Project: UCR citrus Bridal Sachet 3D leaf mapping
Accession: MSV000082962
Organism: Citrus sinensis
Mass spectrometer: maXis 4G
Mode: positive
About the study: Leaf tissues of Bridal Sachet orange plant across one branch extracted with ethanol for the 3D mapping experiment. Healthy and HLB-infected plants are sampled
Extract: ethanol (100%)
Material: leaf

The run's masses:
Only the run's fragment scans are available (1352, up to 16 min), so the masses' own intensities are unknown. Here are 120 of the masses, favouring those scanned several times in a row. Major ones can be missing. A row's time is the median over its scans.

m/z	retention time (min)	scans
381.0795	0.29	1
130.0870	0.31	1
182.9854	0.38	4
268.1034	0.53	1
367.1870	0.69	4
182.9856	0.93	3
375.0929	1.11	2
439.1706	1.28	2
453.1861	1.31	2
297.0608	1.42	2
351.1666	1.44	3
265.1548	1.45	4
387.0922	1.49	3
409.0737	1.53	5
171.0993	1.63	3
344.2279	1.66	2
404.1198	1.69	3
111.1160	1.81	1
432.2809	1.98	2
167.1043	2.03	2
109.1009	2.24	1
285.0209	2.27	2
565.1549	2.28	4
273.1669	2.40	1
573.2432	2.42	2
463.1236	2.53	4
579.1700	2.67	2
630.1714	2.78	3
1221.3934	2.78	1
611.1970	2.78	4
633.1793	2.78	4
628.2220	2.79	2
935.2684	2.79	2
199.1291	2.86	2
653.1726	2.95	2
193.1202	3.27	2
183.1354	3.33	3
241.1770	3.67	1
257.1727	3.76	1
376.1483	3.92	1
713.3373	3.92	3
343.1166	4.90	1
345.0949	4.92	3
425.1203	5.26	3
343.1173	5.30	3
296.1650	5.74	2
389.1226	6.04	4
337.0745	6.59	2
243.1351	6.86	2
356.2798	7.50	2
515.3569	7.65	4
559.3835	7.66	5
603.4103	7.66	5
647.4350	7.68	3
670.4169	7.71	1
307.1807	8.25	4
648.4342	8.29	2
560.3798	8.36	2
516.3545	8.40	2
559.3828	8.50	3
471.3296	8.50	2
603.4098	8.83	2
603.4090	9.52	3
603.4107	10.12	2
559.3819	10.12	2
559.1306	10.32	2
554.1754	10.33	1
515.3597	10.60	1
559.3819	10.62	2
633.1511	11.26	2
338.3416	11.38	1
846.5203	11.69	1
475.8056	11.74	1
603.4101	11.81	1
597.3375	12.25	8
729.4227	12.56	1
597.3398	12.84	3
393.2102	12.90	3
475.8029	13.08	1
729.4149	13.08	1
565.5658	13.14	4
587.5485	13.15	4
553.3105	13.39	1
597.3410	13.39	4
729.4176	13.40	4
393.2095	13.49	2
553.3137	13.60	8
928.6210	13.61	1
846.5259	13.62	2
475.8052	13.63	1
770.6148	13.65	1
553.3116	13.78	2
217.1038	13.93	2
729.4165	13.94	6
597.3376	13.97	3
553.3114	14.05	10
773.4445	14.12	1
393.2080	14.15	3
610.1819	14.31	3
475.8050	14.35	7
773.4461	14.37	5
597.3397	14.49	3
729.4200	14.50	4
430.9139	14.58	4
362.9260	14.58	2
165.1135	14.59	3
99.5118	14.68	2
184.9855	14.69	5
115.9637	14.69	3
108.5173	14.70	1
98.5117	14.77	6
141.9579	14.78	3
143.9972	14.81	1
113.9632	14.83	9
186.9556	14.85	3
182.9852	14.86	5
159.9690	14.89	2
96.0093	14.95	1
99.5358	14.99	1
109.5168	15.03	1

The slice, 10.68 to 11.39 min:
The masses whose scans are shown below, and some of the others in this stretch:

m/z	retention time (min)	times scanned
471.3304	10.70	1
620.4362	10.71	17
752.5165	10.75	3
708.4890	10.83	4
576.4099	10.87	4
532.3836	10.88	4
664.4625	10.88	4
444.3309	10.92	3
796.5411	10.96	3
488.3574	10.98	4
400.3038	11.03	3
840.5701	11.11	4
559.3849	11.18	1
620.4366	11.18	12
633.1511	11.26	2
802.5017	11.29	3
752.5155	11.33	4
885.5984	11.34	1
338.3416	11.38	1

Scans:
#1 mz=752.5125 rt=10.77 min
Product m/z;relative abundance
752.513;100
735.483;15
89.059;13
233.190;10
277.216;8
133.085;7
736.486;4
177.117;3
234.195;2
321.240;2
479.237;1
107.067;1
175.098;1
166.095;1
Best ion formula, uncertain: C38H74NO13+.
Candidates for C38H70O13 [M+NH4]+, with the chance of each:
CC(C)(C)CC(C)(C)c1ccc(OCCOCCOCCOCCOCCOCCOCCOCCOCCOCCOCCOCCO)cc1 15%
CCCCCCCCc1ccc(OCCOCCOCCOCCOCCOCCOCCOCCOCCOCCOCCOCCO)cc1 9%
not listed 76%
Peaks:
89.059 = C4H9O2+
133.085 = C6H13O3+
277.216 = C18H29O2+
321.240 = C20H33O3+
735.483 = C38H71O13+ (loss of NH3)
752.513 = C38H74NO13+ (precursor)

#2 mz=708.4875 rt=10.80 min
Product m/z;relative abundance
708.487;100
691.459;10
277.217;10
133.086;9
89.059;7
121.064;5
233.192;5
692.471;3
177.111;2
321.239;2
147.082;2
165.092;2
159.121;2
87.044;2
Best ion formula, uncertain: C36H70NO12+.
Peaks:
87.044 = C4H7O2+
89.059 = C4H9O2+
121.064 = C8H9O+
133.086 = C6H13O3+
165.092 = C10H13O2+
177.111 = C8H17O4+
277.217 = C18H29O2+
321.239 = C20H33O3+
691.459 = C36H67O12+ (loss of NH3)
708.487 = C36H70NO12+ (precursor)

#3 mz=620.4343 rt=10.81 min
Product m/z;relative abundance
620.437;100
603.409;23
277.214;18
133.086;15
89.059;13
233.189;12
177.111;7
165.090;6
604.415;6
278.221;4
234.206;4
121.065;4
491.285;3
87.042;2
Tentatively Igepal CA, CC(C)(C)CC(C)(C)c1ccc(OCCOCCOCCOCCOCCOCCOCCOCCOCCO)cc1 (C32H58O10, [M+NH4]+). Class: Benzene and substituted derivatives.
Candidates for C32H58O10 [M+NH4]+, with the chance of each:
Igepal CA, CC(C)(C)CC(C)(C)c1ccc(OCCOCCOCCOCCOCCOCCOCCOCCOCCO)cc1 58%
CCCCCCCCc1ccc(OCCOCCOCCOCCOCCOCCOCCOCCOCCO)cc1 13%
not listed 29%
Peaks:
89.059 = C4H9O2+
121.065 = C8H9O+
133.086 = C6H13O3+
165.090 = C10H13O2+
177.111 = C8H17O4+
234.206 = C12H28NO3+
277.214 = C18H29O2+
491.285 = C24H43O10+ (loss of C8H19N)
603.409 = C32H59O10+ (loss of NH3)
620.437 = C32H62NO10+ (precursor)

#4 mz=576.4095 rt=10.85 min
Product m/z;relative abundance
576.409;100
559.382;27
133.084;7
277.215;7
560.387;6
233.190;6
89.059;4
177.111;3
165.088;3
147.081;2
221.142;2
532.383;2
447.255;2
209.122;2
Likely Anapoe-X-114, CC(C)(C)CC(C)(C)c1ccc(OCCOCCOCCOCCOCCOCCOCCOCCO)cc1 (C30H54O9, [M+NH4]+). Class: Benzene and substituted derivatives.
Candidates for C30H54O9 [M+NH4]+, with the chance of each:
Anapoe-X-114, CC(C)(C)CC(C)(C)c1ccc(OCCOCCOCCOCCOCCOCCOCCOCCO)cc1 74%
CCCCCCCCc1ccc(OCCOCCOCCOCCOCCOCCOCCOCCO)cc1 4%
not listed 22%
Peaks:
89.059 = C4H9O2+
133.084 = C6H13O3+
147.081 = C10H11O+
177.111 = C8H17O4+
277.215 = C18H29O2+
447.255 = C22H39O9+ (loss of C8H19N)
532.383 = C28H54NO8+ (loss of C2H4O)
559.382 = C30H55O9+ (loss of NH3)
576.409 = C30H58NO9+ (precursor)

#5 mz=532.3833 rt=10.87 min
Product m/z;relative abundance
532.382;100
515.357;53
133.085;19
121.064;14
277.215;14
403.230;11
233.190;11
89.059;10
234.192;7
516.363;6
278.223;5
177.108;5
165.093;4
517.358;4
Best ion formula, uncertain: C28H54NO8+. Another ion of the same compound would help confirm this.
Peaks:
121.064 = C8H9O+
277.215 = C18H29O2+
403.230 = C20H35O8+ (loss of C8H19N)
515.357 = C28H51O8+ (loss of NH3)
532.382 = C28H54NO8+ (precursor)

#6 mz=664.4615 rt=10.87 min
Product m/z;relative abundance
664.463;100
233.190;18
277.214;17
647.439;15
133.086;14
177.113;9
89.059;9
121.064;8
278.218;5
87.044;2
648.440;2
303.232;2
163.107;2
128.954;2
Tentatively Oxtoxynol-10, CC(C)(C)CC(C)(C)c1ccc(OCCOCCOCCOCCOCCOCCOCCOCCOCCOCCO)cc1 (C34H62O11, [M+NH4]+). Class: Benzene and substituted derivatives.
Candidates for C34H62O11 [M+NH4]+, with the chance of each:
Oxtoxynol-10, CC(C)(C)CC(C)(C)c1ccc(OCCOCCOCCOCCOCCOCCOCCOCCOCCOCCO)cc1 57%
CCCCCCCCc1ccc(OCCOCCOCCOCCOCCOCCOCCOCCOCCOCCO)cc1 10%
CCCCCC(C)(C)c1ccc(OCCOCCOCCOCCOCCOCCOCCOCCOCCOCCO)cc1 4%
not listed 29%
Peaks:
87.044 = C4H7O2+
89.059 = C4H9O2+
121.064 = C8H9O+
133.086 = C6H13O3+
177.113 = C8H17O4+
277.214 = C18H29O2+
303.232 = C20H31O2+
647.439 = C34H63O11+ (loss of NH3)
664.463 = C34H66NO11+ (precursor)

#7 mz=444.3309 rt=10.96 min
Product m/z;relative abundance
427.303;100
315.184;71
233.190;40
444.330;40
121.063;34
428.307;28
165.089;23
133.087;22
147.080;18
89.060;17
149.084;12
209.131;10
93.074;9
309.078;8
Composition C24H46NO6+; not identified further. Class: Benzene and substituted derivatives. This scan alone may not settle the call.
Peaks:
121.063 = C8H9O+
147.080 = C10H11O+
165.089 = C10H13O2+
209.131 = C16H17+
427.303 = C24H43O6+ (loss of NH3)
444.330 = C24H46NO6+ (precursor)

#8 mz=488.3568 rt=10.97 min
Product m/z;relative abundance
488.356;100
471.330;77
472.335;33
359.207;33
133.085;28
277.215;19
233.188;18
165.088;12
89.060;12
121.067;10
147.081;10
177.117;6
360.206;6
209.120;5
Likely CC(C)(C)CC(C)(C)c1ccc(OCCOCCOCCOCCOCCOCCO)cc1 (C26H46O7, [M+NH4]+). Class: Benzene and substituted derivatives.
Candidates for C26H46O7 [M+NH4]+, with the chance of each:
CC(C)(C)CC(C)(C)c1ccc(OCCOCCOCCOCCOCCOCCO)cc1 74%
not listed 26%
Peaks:
147.081 = C10H11O+
359.207 = C18H31O7+ (loss of C8H19N)
471.330 = C26H47O7+ (loss of NH3)
488.356 = C26H50NO7+ (precursor)

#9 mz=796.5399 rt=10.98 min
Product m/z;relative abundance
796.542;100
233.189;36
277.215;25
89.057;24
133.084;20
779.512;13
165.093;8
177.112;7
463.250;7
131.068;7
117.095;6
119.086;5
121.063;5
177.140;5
Best ion formula, uncertain: C40H78NO14+.
Candidates for C40H74O14 [M+NH4]+, with the chance of each:
CCCCCCCCc1ccc(OCCOCCOCCOCCOCCOCCOCCOCCOCCOCCOCCOCCOCCO)cc1 14%
Triton X-100.13, CC(C)(C)CC(C)(C)c1ccc(OCCOCCOCCOCCOCCOCCOCCOCCOCCOCCOCCOCCOCCO)cc1 10%
not listed 76%
Peaks:
119.086 = C9H11+
121.063 = C8H9O+
177.112 = C8H17O4+
277.215 = C18H29O2+
463.250 = C22H39O10+
779.512 = C40H75O14+ (loss of NH3)
796.542 = C40H78NO14+ (precursor)

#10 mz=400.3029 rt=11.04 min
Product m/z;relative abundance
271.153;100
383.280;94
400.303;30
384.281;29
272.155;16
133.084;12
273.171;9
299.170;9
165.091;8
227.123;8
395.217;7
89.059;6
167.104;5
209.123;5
Composition C22H42NO5+; not identified further. This scan alone may not settle the call.
Peaks:
165.091 = C10H13O2+
271.153 = C14H23O5+ (loss of C8H19N)
273.171 = C14H25O5+ (loss of C8H17N)
383.280 = C22H39O5+ (loss of NH3)
400.303 = C22H42NO5+ (precursor)

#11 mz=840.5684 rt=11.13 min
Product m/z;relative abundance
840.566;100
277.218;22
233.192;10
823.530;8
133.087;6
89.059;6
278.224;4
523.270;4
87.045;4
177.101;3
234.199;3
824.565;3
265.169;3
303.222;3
Best ion formula, uncertain: C42H82NO15+. This scan alone may not settle the call.

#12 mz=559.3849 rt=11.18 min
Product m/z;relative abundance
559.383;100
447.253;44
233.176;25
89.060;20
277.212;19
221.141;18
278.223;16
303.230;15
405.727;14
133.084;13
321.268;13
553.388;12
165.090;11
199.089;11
Best ion formula, uncertain: C30H55O9+. This scan alone may not settle the call.

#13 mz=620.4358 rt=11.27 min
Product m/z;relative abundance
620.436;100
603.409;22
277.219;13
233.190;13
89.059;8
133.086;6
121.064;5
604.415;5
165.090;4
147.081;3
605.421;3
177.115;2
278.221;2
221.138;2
Tentatively Igepal CA, CC(C)(C)CC(C)(C)c1ccc(OCCOCCOCCOCCOCCOCCOCCOCCOCCO)cc1 (C32H58O10, [M+NH4]+). Class: Benzene and substituted derivatives.
Candidates for C32H58O10 [M+NH4]+, with the chance of each:
Igepal CA, CC(C)(C)CC(C)(C)c1ccc(OCCOCCOCCOCCOCCOCCOCCOCCOCCO)cc1 58%
CCCCCCCCc1ccc(OCCOCCOCCOCCOCCOCCOCCOCCOCCO)cc1 13%
not listed 29%
Peaks:
89.059 = C4H9O2+
121.064 = C8H9O+
133.086 = C6H13O3+
147.081 = C10H11O+
165.090 = C10H13O2+
221.138 = C10H21O5+
603.409 = C32H59O10+ (loss of NH3)
620.436 = C32H62NO10+ (precursor)

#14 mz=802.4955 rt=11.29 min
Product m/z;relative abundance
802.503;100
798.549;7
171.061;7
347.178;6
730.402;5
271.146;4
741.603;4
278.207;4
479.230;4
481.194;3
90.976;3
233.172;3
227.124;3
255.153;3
No confident formula. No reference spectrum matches.

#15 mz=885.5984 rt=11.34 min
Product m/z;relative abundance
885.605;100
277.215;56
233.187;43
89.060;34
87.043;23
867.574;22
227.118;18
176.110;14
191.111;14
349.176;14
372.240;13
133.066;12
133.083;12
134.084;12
Small ions: 89.060 C4H9O2+, 87.043 C4H7O2+. No confident formula. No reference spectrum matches.

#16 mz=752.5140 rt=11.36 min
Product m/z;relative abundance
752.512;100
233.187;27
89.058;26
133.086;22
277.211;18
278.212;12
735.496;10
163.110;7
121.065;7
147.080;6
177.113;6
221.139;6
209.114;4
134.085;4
Best ion formula, uncertain: C38H74NO13+.
Candidates for C38H70O13 [M+NH4]+, with the chance of each:
CCCCCCCCc1ccc(OCCOCCOCCOCCOCCOCCOCCOCCOCCOCCOCCOCCO)cc1 7%
CC(C)(C)CC(C)(C)c1ccc(OCCOCCOCCOCCOCCOCCOCCOCCOCCOCCOCCOCCO)cc1 6%
not listed 87%
Peaks:
89.058 = C4H9O2+
121.065 = C8H9O+
133.086 = C6H13O3+
147.080 = C10H11O+
163.110 = C11H15O+
221.139 = C10H21O5+
278.212 = C17H28NO2+
752.512 = C38H74NO13+ (precursor)

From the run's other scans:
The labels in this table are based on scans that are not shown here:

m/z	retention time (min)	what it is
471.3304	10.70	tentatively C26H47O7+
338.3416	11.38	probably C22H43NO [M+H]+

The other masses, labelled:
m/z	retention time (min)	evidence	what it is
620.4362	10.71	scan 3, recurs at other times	tentatively Igepal CA, C32H58O10 [M+NH4]+, usually a lab contaminant (perhaps background, or a peak's tail)
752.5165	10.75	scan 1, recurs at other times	tentatively C38H74NO13+ (perhaps background, or a peak's tail)
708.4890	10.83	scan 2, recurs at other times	tentatively C36H70NO12+ (perhaps background, or a peak's tail)
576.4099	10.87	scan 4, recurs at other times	likely Anapoe-X-114, C30H54O9 [M+NH4]+, usually a lab contaminant (perhaps background, or a peak's tail)
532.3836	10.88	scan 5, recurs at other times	tentatively C28H54NO8+ (perhaps background, or a peak's tail)
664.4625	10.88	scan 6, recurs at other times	tentatively Oxtoxynol-10, C34H62O11 [M+NH4]+, usually a lab contaminant (perhaps background, or a peak's tail)
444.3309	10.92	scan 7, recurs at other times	probably C24H46NO6+ (perhaps background, or a peak's tail)
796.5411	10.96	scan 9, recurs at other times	tentatively C40H78NO14+ (perhaps background, or a peak's tail)
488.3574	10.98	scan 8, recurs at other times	likely CC(C)(C)CC(C)(C)c1ccc(OCCOCCOCCOCCOCCOCCO)cc1, C26H46O7 [M+NH4]+, usually a lab contaminant (perhaps background, or a peak's tail)
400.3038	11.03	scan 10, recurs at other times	probably C22H42NO5+ (perhaps background, or a peak's tail)
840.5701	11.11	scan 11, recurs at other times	tentatively C42H82NO15+ (perhaps background, or a peak's tail)
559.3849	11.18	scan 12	tentatively C30H55O9+
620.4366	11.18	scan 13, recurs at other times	tentatively Igepal CA, C32H58O10 [M+NH4]+, usually a lab contaminant (perhaps background, or a peak's tail)
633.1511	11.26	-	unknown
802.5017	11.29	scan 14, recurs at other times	unknown (perhaps background, or a peak's tail)
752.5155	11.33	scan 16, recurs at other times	tentatively C38H74NO13+ (perhaps background, or a peak's tail)
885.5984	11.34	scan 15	unknown